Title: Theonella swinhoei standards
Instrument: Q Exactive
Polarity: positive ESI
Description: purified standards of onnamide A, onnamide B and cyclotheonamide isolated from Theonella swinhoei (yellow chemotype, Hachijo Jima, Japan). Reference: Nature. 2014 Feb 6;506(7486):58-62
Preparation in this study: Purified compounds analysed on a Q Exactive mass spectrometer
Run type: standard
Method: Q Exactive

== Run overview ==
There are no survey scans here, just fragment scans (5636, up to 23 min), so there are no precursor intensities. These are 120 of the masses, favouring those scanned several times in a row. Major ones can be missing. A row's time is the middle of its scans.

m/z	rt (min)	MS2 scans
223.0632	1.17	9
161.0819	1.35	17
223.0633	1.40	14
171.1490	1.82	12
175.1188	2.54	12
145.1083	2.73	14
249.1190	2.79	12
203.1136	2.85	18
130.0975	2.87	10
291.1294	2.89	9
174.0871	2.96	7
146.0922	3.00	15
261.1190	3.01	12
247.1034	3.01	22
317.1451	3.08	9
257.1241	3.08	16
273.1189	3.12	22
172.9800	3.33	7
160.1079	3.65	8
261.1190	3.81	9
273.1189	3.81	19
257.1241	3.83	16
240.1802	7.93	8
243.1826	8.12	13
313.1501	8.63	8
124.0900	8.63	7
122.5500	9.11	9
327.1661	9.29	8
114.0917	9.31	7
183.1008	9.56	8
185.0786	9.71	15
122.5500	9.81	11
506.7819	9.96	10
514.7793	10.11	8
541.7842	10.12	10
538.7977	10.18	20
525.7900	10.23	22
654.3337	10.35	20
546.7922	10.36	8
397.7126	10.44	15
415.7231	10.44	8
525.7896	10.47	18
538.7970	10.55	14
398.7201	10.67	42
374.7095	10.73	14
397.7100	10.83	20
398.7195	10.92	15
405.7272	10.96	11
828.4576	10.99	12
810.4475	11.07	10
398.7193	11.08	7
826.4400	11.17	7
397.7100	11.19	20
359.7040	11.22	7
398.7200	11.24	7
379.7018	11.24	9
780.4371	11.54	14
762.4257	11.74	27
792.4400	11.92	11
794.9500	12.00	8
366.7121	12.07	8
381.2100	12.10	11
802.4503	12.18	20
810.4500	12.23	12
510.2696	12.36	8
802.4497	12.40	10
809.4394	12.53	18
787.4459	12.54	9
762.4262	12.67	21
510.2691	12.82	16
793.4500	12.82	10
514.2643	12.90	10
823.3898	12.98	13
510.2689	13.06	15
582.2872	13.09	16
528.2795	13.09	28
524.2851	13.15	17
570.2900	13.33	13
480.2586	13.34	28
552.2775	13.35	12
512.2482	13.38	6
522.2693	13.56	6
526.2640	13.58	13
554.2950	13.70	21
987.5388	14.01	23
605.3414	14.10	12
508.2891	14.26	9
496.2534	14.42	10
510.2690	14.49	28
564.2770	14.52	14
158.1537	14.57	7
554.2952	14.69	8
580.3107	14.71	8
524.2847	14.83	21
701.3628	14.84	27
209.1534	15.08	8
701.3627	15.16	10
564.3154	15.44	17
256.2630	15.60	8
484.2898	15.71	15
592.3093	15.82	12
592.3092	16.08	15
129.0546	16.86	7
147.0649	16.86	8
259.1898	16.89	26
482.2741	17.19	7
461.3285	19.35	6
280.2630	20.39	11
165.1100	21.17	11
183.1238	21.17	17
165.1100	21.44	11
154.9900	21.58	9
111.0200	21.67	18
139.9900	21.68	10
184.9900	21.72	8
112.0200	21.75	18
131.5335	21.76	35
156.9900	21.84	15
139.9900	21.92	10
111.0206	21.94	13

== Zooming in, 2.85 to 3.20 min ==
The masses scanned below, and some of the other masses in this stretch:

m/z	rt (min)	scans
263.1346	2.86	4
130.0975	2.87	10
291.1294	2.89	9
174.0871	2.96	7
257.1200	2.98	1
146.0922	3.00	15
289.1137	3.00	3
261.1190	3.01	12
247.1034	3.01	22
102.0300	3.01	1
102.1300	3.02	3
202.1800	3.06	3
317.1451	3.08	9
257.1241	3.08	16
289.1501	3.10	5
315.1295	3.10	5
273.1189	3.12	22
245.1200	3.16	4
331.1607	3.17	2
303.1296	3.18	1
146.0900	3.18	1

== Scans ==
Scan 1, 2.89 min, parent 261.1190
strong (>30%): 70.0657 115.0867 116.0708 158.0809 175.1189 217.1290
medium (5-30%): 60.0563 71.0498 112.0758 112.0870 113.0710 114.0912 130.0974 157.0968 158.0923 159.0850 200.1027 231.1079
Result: C9H17N4O5+; most likely C9H16N4O5 as [M+H]+. No structure assigned. Confidence 0.96. Likely class: Carboxylic acids and derivatives.
Peaks:
- 200.1027 C8H14N3O3+
- 175.1189 C6H15N4O2+
- 158.0923 C6H12N3O2+
- 158.0809 C7H12NO3+
- 157.0968 C7H13N2O2+
- 130.0974 C5H12N3O+
- 116.0708 C5H10NO2+
- 115.0867 C5H11N2O+
- 114.0912 C6H12NO+
- 113.0710 C5H9N2O+
- 112.0870 C5H10N3+
- 112.0758 C6H10NO+
- 71.0498 C4H7O+
- 70.0657 C4H8N+

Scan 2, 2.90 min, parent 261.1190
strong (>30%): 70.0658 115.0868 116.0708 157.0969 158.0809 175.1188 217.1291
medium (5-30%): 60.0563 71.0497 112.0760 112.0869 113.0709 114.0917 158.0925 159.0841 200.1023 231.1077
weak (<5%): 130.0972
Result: C9H17N4O5+; most likely C9H16N4O5 as [M+H]+. No structure assigned. Confidence 0.96. Likely class: Carboxylic acids and derivatives.
Peaks:
- 217.1291 C8H17N4O3+
- 175.1188 C6H15N4O2+
- 158.0925 C6H12N3O2+
- 158.0809 C7H12NO3+
- 157.0969 C7H13N2O2+
- 130.0972 C5H12N3O+
- 116.0708 C5H10NO2+
- 115.0868 C5H11N2O+
- 114.0917 C6H12NO+
- 113.0709 C5H9N2O+
- 112.0869 C5H10N3+
- 112.0760 C6H10NO+
- 71.0497 C4H7O+
- 70.0658 C4H8N+

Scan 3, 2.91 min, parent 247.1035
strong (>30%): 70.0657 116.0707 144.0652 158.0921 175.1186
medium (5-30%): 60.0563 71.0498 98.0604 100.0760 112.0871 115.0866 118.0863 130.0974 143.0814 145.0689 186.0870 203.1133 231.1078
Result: C8H15N4O5+; most likely C8H14N4O5 as [M+H]+. No structure assigned. Confidence 0.98. Likely class: Carboxylic acids and derivatives.
Peaks:
- 186.0870 C7H12N3O3+
- 175.1186 C6H15N4O2+
- 158.0921 C6H12N3O2+
- 144.0652 C6H10NO3+
- 143.0814 C6H11N2O2+
- 130.0974 C5H12N3O+
- 118.0863 C5H12NO2+
- 116.0707 C5H10NO2+
- 115.0866 C5H11N2O+
- 112.0871 C5H10N3+
- 100.0760 C5H10NO+
- 98.0604 C5H8NO+
- 71.0498 C4H7O+
- 70.0657 C4H8N+
Possible structures for C8H14N4O5 [M+H]+ (probability):
- 5-carbamimidamido-2-(oxaloamino)pentanoic acid, N=C(N)NCCCC(NC(=O)C(=O)O)C(=O)O, p=41%
- other, p=59%

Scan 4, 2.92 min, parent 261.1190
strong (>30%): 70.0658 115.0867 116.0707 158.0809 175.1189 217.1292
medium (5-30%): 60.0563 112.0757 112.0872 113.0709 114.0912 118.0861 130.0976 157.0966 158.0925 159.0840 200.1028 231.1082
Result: C9H17N4O5+; most likely C9H16N4O5 as [M+H]+. No structure assigned. Confidence 0.97. Likely class: Carboxylic acids and derivatives.
Peaks:
- 217.1292 C8H17N4O3+
- 200.1028 C8H14N3O3+
- 175.1189 C6H15N4O2+
- 158.0925 C6H12N3O2+
- 158.0809 C7H12NO3+
- 157.0966 C7H13N2O2+
- 130.0976 C5H12N3O+
- 118.0861 C5H12NO2+
- 116.0707 C5H10NO2+
- 115.0867 C5H11N2O+
- 114.0912 C6H12NO+
- 113.0709 C5H9N2O+
- 112.0872 C5H10N3+
- 112.0757 C6H10NO+
- 70.0658 C4H8N+

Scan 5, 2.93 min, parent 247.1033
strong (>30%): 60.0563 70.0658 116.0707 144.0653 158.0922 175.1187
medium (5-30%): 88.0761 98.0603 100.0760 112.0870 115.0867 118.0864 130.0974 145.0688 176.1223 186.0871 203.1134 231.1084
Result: C8H15N4O5+; most likely C8H14N4O5 as [M+H]+. No structure assigned. Confidence 0.97. Likely class: Carboxylic acids and derivatives.
Peaks:
- 186.0871 C7H12N3O3+
- 175.1187 C6H15N4O2+
- 158.0922 C6H12N3O2+
- 144.0653 C6H10NO3+
- 130.0974 C5H12N3O+
- 118.0864 C5H12NO2+
- 116.0707 C5H10NO2+
- 115.0867 C5H11N2O+
- 112.0870 C5H10N3+
- 100.0760 C5H10NO+
- 98.0603 C5H8NO+
- 88.0761 C4H10NO+
- 70.0658 C4H8N+
Possible structures for C8H14N4O5 [M+H]+ (probability):
- 5-carbamimidamido-2-(oxaloamino)pentanoic acid, N=C(N)NCCCC(NC(=O)C(=O)O)C(=O)O, p=41%
- other, p=59%

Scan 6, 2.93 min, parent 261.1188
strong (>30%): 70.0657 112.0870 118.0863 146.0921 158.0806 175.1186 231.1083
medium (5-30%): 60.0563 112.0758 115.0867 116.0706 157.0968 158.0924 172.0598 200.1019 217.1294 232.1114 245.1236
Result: C9H17N4O5+; most likely C9H16N4O5 as [M+H]+. No structure assigned. Confidence 0.96. Likely class: Carboxylic acids and derivatives.
Peaks:
- 217.1294 C8H17N4O3+
- 175.1186 C6H15N4O2+
- 172.0598 C5H8N4O3+•
- 158.0924 C6H12N3O2+
- 157.0968 C7H13N2O2+
- 146.0921 C5H12N3O2+
- 118.0863 C5H12NO2+
- 116.0706 C5H10NO2+
- 115.0867 C5H11N2O+
- 112.0870 C5H10N3+
- 112.0758 C6H10NO+
- 70.0657 C4H8N+

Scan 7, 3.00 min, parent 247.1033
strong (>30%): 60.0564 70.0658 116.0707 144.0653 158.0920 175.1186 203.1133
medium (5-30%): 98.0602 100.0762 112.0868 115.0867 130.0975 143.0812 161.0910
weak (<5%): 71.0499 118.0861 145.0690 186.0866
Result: C8H15N4O5+; most likely C8H14N4O5 as [M+H]+. No structure assigned. Confidence 0.98. Likely class: Carboxylic acids and derivatives.
Peaks:
- 175.1186 C6H15N4O2+
- 158.0920 C6H12N3O2+
- 144.0653 C6H10NO3+
- 143.0812 C6H11N2O2+
- 130.0975 C5H12N3O+
- 118.0861 C5H12NO2+
- 116.0707 C5H10NO2+
- 115.0867 C5H11N2O+
- 112.0868 C5H10N3+
- 100.0762 C5H10NO+
- 98.0602 C5H8NO+
- 70.0658 C4H8N+
Possible structures for C8H14N4O5 [M+H]+ (probability):
- 5-carbamimidamido-2-(oxaloamino)pentanoic acid, N=C(N)NCCCC(NC(=O)C(=O)O)C(=O)O, p=41%
- other, p=59%

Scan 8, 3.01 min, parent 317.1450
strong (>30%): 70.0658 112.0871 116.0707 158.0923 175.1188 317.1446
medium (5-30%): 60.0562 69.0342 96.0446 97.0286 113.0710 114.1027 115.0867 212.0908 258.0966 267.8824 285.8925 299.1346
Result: C12H21N4O6+; most likely C12H20N4O6 as [M+H]+. No structure assigned. Confidence 0.95. Likely class: Carboxylic acids and derivatives.
Peaks:
- 317.1446 C12H21N4O6+ (precursor)
- 299.1346 C12H19N4O5+
- 258.0966 C9H14N4O5+•
- 175.1188 C6H15N4O2+
- 158.0923 C6H12N3O2+
- 116.0707 C5H10NO2+
- 115.0867 C5H11N2O+
- 114.1027 C5H12N3+
- 113.0710 C5H9N2O+
- 112.0871 C5H10N3+
- 97.0286 C5H5O2+
- 96.0446 C5H6NO+
- 70.0658 C4H8N+
- 69.0342 C4H5O+
Possible structures for C12H20N4O6 [M+H]+ (probability):
- N=C(N)NCCCC(NC(=O)CCCC(=O)C(=O)O)C(=O)O (in silico), p=12%
- N=C(N)NCCCC(NC(=O)CCC(=O)CC(=O)O)C(=O)O (in silico), p=3%
- other, p=85%

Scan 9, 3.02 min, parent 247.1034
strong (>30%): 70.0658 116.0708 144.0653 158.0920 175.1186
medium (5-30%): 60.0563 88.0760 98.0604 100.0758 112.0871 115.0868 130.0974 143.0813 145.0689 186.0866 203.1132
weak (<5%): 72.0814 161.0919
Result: C8H15N4O5+; most likely C8H14N4O5 as [M+H]+. No structure assigned. Confidence 0.98. Likely class: Carboxylic acids and derivatives.
Peaks:
- 175.1186 C6H15N4O2+
- 161.0919 C6H13N2O3+
- 158.0920 C6H12N3O2+
- 144.0653 C6H10NO3+
- 143.0813 C6H11N2O2+
- 130.0974 C5H12N3O+
- 116.0708 C5H10NO2+
- 115.0868 C5H11N2O+
- 112.0871 C5H10N3+
- 100.0758 C5H10NO+
- 98.0604 C5H8NO+
- 88.0760 C4H10NO+
- 70.0658 C4H8N+
Possible structures for C8H14N4O5 [M+H]+ (probability):
- 5-carbamimidamido-2-(oxaloamino)pentanoic acid, N=C(N)NCCCC(NC(=O)C(=O)O)C(=O)O, p=41%
- other, p=59%

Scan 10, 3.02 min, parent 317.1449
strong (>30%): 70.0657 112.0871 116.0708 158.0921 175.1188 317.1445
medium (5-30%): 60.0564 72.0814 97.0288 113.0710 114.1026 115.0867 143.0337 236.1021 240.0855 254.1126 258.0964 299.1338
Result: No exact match. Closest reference: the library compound, CCC(=O)NC(CCCN=C(N)N)C(=O)O ([M+H]+ 231.1452), shifted by +86.0004 (+C3H2O3). 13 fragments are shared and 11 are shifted. Likely C12H20N4O6, observed as [M+H]+. The link is tentative.
Peaks:
- 317.1445 C12H21N4O6+ (precursor)
- 258.0964 C9H14N4O5+•
- 240.0855 C9H12N4O4+•
- 175.1188 C6H15N4O2+
- 158.0921 C6H12N3O2+
- 143.0337 C6H7O4+
- 116.0708 C5H10NO2+
- 115.0867 C5H11N2O+
- 114.1026 C5H12N3+
- 113.0710 C5H9N2O+
- 112.0871 C5H10N3+
- 72.0814 C4H10N+
- 70.0657 C4H8N+

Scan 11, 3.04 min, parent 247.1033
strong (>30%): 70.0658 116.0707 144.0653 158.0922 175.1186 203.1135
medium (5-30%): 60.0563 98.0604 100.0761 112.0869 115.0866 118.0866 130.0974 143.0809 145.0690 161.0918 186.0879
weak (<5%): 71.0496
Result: C8H15N4O5+; most likely C8H14N4O5 as [M+H]+. No structure assigned. Confidence 0.98. Likely class: Carboxylic acids and derivatives.
Peaks:
- 203.1135 C7H15N4O3+
- 186.0879 C7H12N3O3+
- 175.1186 C6H15N4O2+
- 161.0918 C6H13N2O3+
- 158.0922 C6H12N3O2+
- 144.0653 C6H10NO3+
- 143.0809 C6H11N2O2+
- 130.0974 C5H12N3O+
- 118.0866 C5H12NO2+
- 116.0707 C5H10NO2+
- 115.0866 C5H11N2O+
- 112.0869 C5H10N3+
- 100.0761 C5H10NO+
- 98.0604 C5H8NO+
- 70.0658 C4H8N+
Possible structures for C8H14N4O5 [M+H]+ (probability):
- 5-carbamimidamido-2-(oxaloamino)pentanoic acid, N=C(N)NCCCC(NC(=O)C(=O)O)C(=O)O, p=41%
- other, p=59%

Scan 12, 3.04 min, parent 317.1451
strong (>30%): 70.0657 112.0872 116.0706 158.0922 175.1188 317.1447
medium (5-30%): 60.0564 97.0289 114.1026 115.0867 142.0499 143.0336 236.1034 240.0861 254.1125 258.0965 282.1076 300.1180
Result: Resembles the [M+H]+ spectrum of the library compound (CCC(=O)NC(CCCN=C(N)N)C(=O)O, m/z 231.1452); the precursor differs by +C3H2O3. 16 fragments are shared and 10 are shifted. Formula C12H20N4O6, [M+H]+. The link is tentative.
Peaks:
- 317.1447 C12H21N4O6+ (precursor)
- 258.0965 C9H14N4O5+•
- 240.0861 C9H12N4O4+•
- 175.1188 C6H15N4O2+
- 158.0922 C6H12N3O2+
- 143.0336 C6H7O4+
- 116.0706 C5H10NO2+
- 115.0867 C5H11N2O+
- 114.1026 C5H12N3+
- 112.0872 C5H10N3+
- 70.0657 C4H8N+

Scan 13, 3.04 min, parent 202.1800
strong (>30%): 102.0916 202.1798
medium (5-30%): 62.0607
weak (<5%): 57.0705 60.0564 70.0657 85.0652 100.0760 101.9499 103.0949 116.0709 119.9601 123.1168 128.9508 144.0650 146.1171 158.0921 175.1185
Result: Tentatively 4-Hydroxy-1-(2-hydroxyethyl)-2,2,6,6-tetramethylpiperidine, CC1(C)CC(O)CC(C)(C)N1CCO (C11H23NO2, [M+H]+). Confidence 0.66. Likely class: Piperidines.
Peaks:
- 202.1798 C11H24NO2+ (precursor)
- 123.1168 C9H15+
- 102.0916 C5H12NO+
- 85.0652 C5H9O+
- 62.0607 C2H8NO+
Possible structures for C11H23NO2 [M+H]+ (probability):
- 4-Hydroxy-1-(2-hydroxyethyl)-2,2,6,6-tetramethylpiperidine, CC1(C)CC(O)CC(C)(C)N1CCO, p=66%
- 1-(2-hydroxyethyl)-2,2,5,6-tetramethylpiperidin-4-ol, CC1C(O)CC(C)(C)N(CCO)C1C, p=4%
- 1-(2-hydroxyethyl)-2,2,5,5-tetramethylpiperidin-4-ol, CC1(C)CN(CCO)C(C)(C)CC1O, p=4%
- other, p=26%

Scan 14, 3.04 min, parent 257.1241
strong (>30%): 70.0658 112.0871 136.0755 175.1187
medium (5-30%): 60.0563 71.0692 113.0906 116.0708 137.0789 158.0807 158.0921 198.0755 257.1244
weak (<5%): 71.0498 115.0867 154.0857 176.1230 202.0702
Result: C10H17N4O4+; most likely C10H16N4O4 as [M+H]+. No structure assigned. Confidence 0.82. Likely class: Carboxylic acids and derivatives.
Peaks:
- 257.1244 C10H17N4O4+ (precursor)
- 175.1187 C6H15N4O2+
- 158.0921 C6H12N3O2+
- 158.0807 C7H12NO3+
- 136.0755 C8H10NO+
- 116.0708 C5H10NO2+
- 115.0867 C5H11N2O+
- 112.0871 C5H10N3+
- 71.0498 C4H7O+
- 70.0658 C4H8N+

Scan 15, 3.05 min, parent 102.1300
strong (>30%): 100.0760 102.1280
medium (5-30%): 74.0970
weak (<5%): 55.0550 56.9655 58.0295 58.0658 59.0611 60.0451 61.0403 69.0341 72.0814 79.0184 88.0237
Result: By mass alone: 74.0970 C4H12N+. No formula scored well. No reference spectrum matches.

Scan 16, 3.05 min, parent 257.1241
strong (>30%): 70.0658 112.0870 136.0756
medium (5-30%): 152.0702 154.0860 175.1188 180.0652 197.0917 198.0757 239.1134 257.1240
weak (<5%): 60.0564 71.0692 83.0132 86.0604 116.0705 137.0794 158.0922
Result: C10H17N4O4+; most likely C10H16N4O4 as [M+H]+. No structure assigned. Confidence 0.91. Likely class: Carboxylic acids and derivatives.
Peaks:
- 257.1240 C10H17N4O4+ (precursor)
- 239.1134 C10H15N4O3+
- 197.0917 C9H13N2O3+
- 180.0652 C9H10NO3+
- 175.1188 C6H15N4O2+
- 154.0860 C8H12NO2+
- 152.0702 C8H10NO2+
- 136.0756 C8H10NO+
- 112.0870 C5H10N3+
- 70.0658 C4H8N+

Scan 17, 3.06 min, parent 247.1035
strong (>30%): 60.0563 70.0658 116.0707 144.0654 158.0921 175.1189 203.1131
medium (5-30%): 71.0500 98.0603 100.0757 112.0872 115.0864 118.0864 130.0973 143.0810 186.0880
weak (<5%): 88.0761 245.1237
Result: C8H15N4O5+; most likely C8H14N4O5 as [M+H]+. No structure assigned. Confidence 0.98. Likely class: Carboxylic acids and derivatives.
Peaks:
- 186.0880 C7H12N3O3+
- 175.1189 C6H15N4O2+
- 158.0921 C6H12N3O2+
- 144.0654 C6H10NO3+
- 143.0810 C6H11N2O2+
- 130.0973 C5H12N3O+
- 118.0864 C5H12NO2+
- 116.0707 C5H10NO2+
- 115.0864 C5H11N2O+
- 112.0872 C5H10N3+
- 100.0757 C5H10NO+
- 98.0603 C5H8NO+
- 88.0761 C4H10NO+
- 71.0500 C4H7O+
- 70.0658 C4H8N+
Possible structures for C8H14N4O5 [M+H]+ (probability):
- 5-carbamimidamido-2-(oxaloamino)pentanoic acid, N=C(N)NCCCC(NC(=O)C(=O)O)C(=O)O, p=41%
- other, p=59%

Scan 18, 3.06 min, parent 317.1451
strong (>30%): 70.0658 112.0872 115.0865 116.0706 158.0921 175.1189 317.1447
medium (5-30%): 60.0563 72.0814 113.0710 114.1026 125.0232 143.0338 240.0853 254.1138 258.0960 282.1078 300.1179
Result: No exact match. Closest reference: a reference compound, CCC(=O)NC(CCCN=C(N)N)C(=O)O ([M+H]+ 231.1452), shifted by +86.0004 (+C3H2O3). 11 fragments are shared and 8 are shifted. Ion C12H21N4O6+, neutral C12H20N4O6. The link is tentative.
Peaks:
- 317.1447 C12H21N4O6+ (precursor)
- 258.0960 C9H14N4O5+•
- 254.1138 C11H16N3O4+
- 175.1189 C6H15N4O2+
- 158.0921 C6H12N3O2+
- 143.0338 C6H7O4+
- 116.0706 C5H10NO2+
- 115.0865 C5H11N2O+
- 114.1026 C5H12N3+
- 113.0710 C5H9N2O+
- 112.0872 C5H10N3+
- 72.0814 C4H10N+
- 70.0658 C4H8N+

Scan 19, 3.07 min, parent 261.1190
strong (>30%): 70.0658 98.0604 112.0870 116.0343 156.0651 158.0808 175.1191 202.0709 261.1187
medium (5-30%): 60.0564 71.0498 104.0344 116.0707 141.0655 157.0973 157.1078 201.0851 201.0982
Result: C9H17N4O5+; most likely C9H16N4O5 as [M+H]+. No structure assigned. Confidence 0.97. Likely class: Carboxylic acids and derivatives.
Peaks:
- 261.1187 C9H17N4O5+ (precursor)
- 202.0709 C8H12NO5+
- 201.0982 C7H13N4O3+
- 175.1191 C6H15N4O2+
- 158.0808 C7H12NO3+
- 157.0973 C7H13N2O2+
- 156.0651 C7H10NO3+
- 141.0655 C6H9N2O2+
- 116.0707 C5H10NO2+
- 116.0343 C4H6NO3+
- 112.0870 C5H10N3+
- 104.0344 C3H6NO3+
- 98.0604 C5H8NO+
- 71.0498 C4H7O+
- 70.0658 C4H8N+

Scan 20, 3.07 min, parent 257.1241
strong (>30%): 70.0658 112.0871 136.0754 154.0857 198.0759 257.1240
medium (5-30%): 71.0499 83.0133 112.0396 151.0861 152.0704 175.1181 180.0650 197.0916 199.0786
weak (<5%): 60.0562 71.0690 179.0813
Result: C10H17N4O4+; most likely C10H16N4O4 as [M+H]+. No structure assigned. Confidence 0.94. Likely class: Carboxylic acids and derivatives.
Peaks:
- 257.1240 C10H17N4O4+ (precursor)
- 198.0759 C9H12NO4+
- 179.0813 C9H11N2O2+
- 152.0704 C8H10NO2+
- 151.0861 C8H11N2O+
- 136.0754 C8H10NO+
- 112.0871 C5H10N3+
- 112.0396 C5H6NO2+
- 83.0133 C4H3O2+
- 71.0499 C4H7O+
- 70.0658 C4H8N+

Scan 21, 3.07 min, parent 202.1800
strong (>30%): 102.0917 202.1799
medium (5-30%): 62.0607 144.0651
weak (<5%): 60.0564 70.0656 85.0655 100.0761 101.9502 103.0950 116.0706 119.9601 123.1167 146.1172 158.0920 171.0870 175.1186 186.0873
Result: Tentative: 4-Hydroxy-1-(2-hydroxyethyl)-2,2,6,6-tetramethylpiperidine (C11H23NO2, [M+H]+), CC1(C)CC(O)CC(C)(C)N1CCO, or a close isomer.
Peaks:
- 202.1799 C11H24NO2+ (precursor)
- 146.1172 C7H16NO2+
- 123.1167 C9H15+
- 102.0917 C5H12NO+
- 85.0655 C5H9O+
- 62.0607 C2H8NO+

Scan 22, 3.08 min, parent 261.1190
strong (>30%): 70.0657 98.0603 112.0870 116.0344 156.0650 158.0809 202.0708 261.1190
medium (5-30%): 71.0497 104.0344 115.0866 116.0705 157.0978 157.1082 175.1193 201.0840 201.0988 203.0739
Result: C9H17N4O5+; most likely C9H16N4O5 as [M+H]+. No structure assigned. Confidence 0.98. Likely class: Carboxylic acids and derivatives.
Peaks:
- 261.1190 C9H17N4O5+ (precursor)
- 202.0708 C8H12NO5+
- 201.0988 C7H13N4O3+
- 175.1193 C6H15N4O2+
- 158.0809 C7H12NO3+
- 157.1082 C6H13N4O+
- 157.0978 C7H13N2O2+
- 116.0705 C5H10NO2+
- 116.0344 C4H6NO3+
- 115.0866 C5H11N2O+
- 112.0870 C5H10N3+
- 104.0344 C3H6NO3+
- 98.0603 C5H8NO+
- 71.0497 C4H7O+
- 70.0657 C4H8N+

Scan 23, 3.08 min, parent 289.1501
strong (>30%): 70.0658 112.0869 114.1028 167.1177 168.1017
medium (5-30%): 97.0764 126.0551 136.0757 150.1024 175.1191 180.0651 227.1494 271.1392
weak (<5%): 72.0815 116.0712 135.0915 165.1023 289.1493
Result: C11H21N4O5+; most likely C11H20N4O5 as [M+H]+. No structure assigned. Confidence 0.84. Likely class: Carboxylic acids and derivatives.
Peaks:
- 289.1493 C11H21N4O5+ (precursor)
- 180.0651 C9H10NO3+
- 175.1191 C6H15N4O2+
- 168.1017 C9H14NO2+
- 167.1177 C9H15N2O+
- 165.1023 C9H13N2O+
- 150.1024 C8H12N3+
- 136.0757 C8H10NO+
- 135.0915 C8H11N2+
- 126.0551 C6H8NO2+
- 116.0712 C5H10NO2+
- 114.1028 C5H12N3+
- 112.0869 C5H10N3+
- 97.0764 C5H9N2+
- 72.0815 C4H10N+
- 70.0658 C4H8N+

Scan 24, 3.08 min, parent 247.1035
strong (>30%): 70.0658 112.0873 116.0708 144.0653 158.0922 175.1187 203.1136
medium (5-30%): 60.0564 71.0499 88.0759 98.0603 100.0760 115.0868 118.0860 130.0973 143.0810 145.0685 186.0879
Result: C8H15N4O5+; most likely C8H14N4O5 as [M+H]+. No structure assigned. Confidence 0.98. Likely class: Carboxylic acids and derivatives.
Peaks:
- 203.1136 C7H15N4O3+
- 186.0879 C7H12N3O3+
- 175.1187 C6H15N4O2+
- 158.0922 C6H12N3O2+
- 144.0653 C6H10NO3+
- 143.0810 C6H11N2O2+
- 130.0973 C5H12N3O+
- 118.0860 C5H12NO2+
- 116.0708 C5H10NO2+
- 115.0868 C5H11N2O+
- 112.0873 C5H10N3+
- 100.0760 C5H10NO+
- 98.0603 C5H8NO+
- 88.0759 C4H10NO+
- 71.0499 C4H7O+
- 70.0658 C4H8N+
Possible structures for C8H14N4O5 [M+H]+ (probability):
- 5-carbamimidamido-2-(oxaloamino)pentanoic acid, N=C(N)NCCCC(NC(=O)C(=O)O)C(=O)O, p=41%
- other, p=59%

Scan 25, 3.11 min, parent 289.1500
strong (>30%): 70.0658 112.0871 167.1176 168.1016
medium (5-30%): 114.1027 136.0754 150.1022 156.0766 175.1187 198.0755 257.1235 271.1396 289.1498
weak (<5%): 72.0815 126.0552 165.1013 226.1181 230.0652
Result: C11H21N4O5+; most likely C11H20N4O5 as [M+H]+. No structure assigned. Confidence 0.83. Likely class: Carboxylic acids and derivatives.
Peaks:
- 289.1498 C11H21N4O5+ (precursor)
- 271.1396 C11H19N4O4+
- 198.0755 C7H10N4O3+•
- 175.1187 C6H15N4O2+
- 168.1016 C9H14NO2+
- 167.1176 C9H15N2O+
- 156.0766 C6H10N3O2+
- 150.1022 C8H12N3+
- 136.0754 C8H10NO+
- 126.0552 C6H8NO2+
- 114.1027 C5H12N3+
- 112.0871 C5H10N3+
- 72.0815 C4H10N+
- 70.0658 C4H8N+

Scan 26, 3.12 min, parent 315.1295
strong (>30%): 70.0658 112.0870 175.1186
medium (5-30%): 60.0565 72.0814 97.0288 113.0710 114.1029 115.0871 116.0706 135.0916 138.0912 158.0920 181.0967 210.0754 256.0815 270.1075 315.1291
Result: C12H19N4O6+; most likely C12H18N4O6 as [M+H]+. No structure assigned. Confidence 0.78. Likely class: Carboxylic acids and derivatives.
Peaks:
- 315.1291 C12H19N4O6+ (precursor)
- 256.0815 C11H14NO6+
- 210.0754 C8H10N4O3+•
- 181.0967 C9H13N2O2+
- 175.1186 C6H15N4O2+
- 158.0920 C6H12N3O2+
- 138.0912 C8H12NO+
- 135.0916 C8H11N2+
- 116.0706 C5H10NO2+
- 115.0871 C5H11N2O+
- 114.1029 C5H12N3+
- 113.0710 C5H9N2O+
- 112.0870 C5H10N3+
- 97.0288 C5H5O2+
- 72.0814 C4H10N+
- 70.0658 C4H8N+

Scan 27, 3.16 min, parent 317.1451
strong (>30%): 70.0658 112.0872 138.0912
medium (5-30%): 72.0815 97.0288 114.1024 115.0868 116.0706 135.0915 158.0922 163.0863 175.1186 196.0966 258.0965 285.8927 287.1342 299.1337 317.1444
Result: C12H21N4O6+; most likely C12H20N4O6 as [M+H]+. No structure assigned. Confidence 0.94. Likely class: Carboxylic acids and derivatives.
Peaks:
- 317.1444 C12H21N4O6+ (precursor)
- 196.0966 C10H14NO3+
- 175.1186 C6H15N4O2+
- 163.0863 C9H11N2O+
- 158.0922 C6H12N3O2+
- 138.0912 C8H12NO+
- 135.0915 C8H11N2+
- 116.0706 C5H10NO2+
- 115.0868 C5H11N2O+
- 114.1024 C5H12N3+
- 112.0872 C5H10N3+
- 97.0288 C5H5O2+
- 72.0815 C4H10N+
- 70.0658 C4H8N+
Possible structures for C12H20N4O6 [M+H]+ (probability):
- N=C(N)NCCCC(NC(=O)CCCC(=O)C(=O)O)C(=O)O (in silico), p=12%
- N=C(N)NCCCC(NC(=O)CCC(=O)CC(=O)O)C(=O)O (in silico), p=3%
- other, p=85%

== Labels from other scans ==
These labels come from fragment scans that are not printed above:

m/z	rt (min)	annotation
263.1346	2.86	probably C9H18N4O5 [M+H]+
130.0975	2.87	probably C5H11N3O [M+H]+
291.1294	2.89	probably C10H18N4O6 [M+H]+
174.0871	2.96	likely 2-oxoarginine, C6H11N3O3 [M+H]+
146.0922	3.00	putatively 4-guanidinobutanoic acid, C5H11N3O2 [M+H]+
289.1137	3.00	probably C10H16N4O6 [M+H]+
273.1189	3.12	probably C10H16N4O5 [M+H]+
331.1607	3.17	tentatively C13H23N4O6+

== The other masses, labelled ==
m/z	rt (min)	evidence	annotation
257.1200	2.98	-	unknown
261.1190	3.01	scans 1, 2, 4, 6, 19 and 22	probably C9H16N4O5 [M+H]+
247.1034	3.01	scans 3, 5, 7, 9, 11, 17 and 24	probably C8H14N4O5 [M+H]+
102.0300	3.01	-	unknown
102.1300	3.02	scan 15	unknown
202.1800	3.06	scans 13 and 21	tentatively 4-Hydroxy-1-(2-hydroxyethyl)-2,2,6,6-tetramethylpiperidine, C11H23NO2 [M+H]+, usually a lab contaminant
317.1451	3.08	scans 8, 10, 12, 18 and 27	probably C12H20N4O6 [M+H]+
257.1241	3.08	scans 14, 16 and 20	probably C10H16N4O4 [M+H]+
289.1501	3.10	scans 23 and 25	probably C11H20N4O5 [M+H]+
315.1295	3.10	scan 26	probably C12H18N4O6 [M+H]+
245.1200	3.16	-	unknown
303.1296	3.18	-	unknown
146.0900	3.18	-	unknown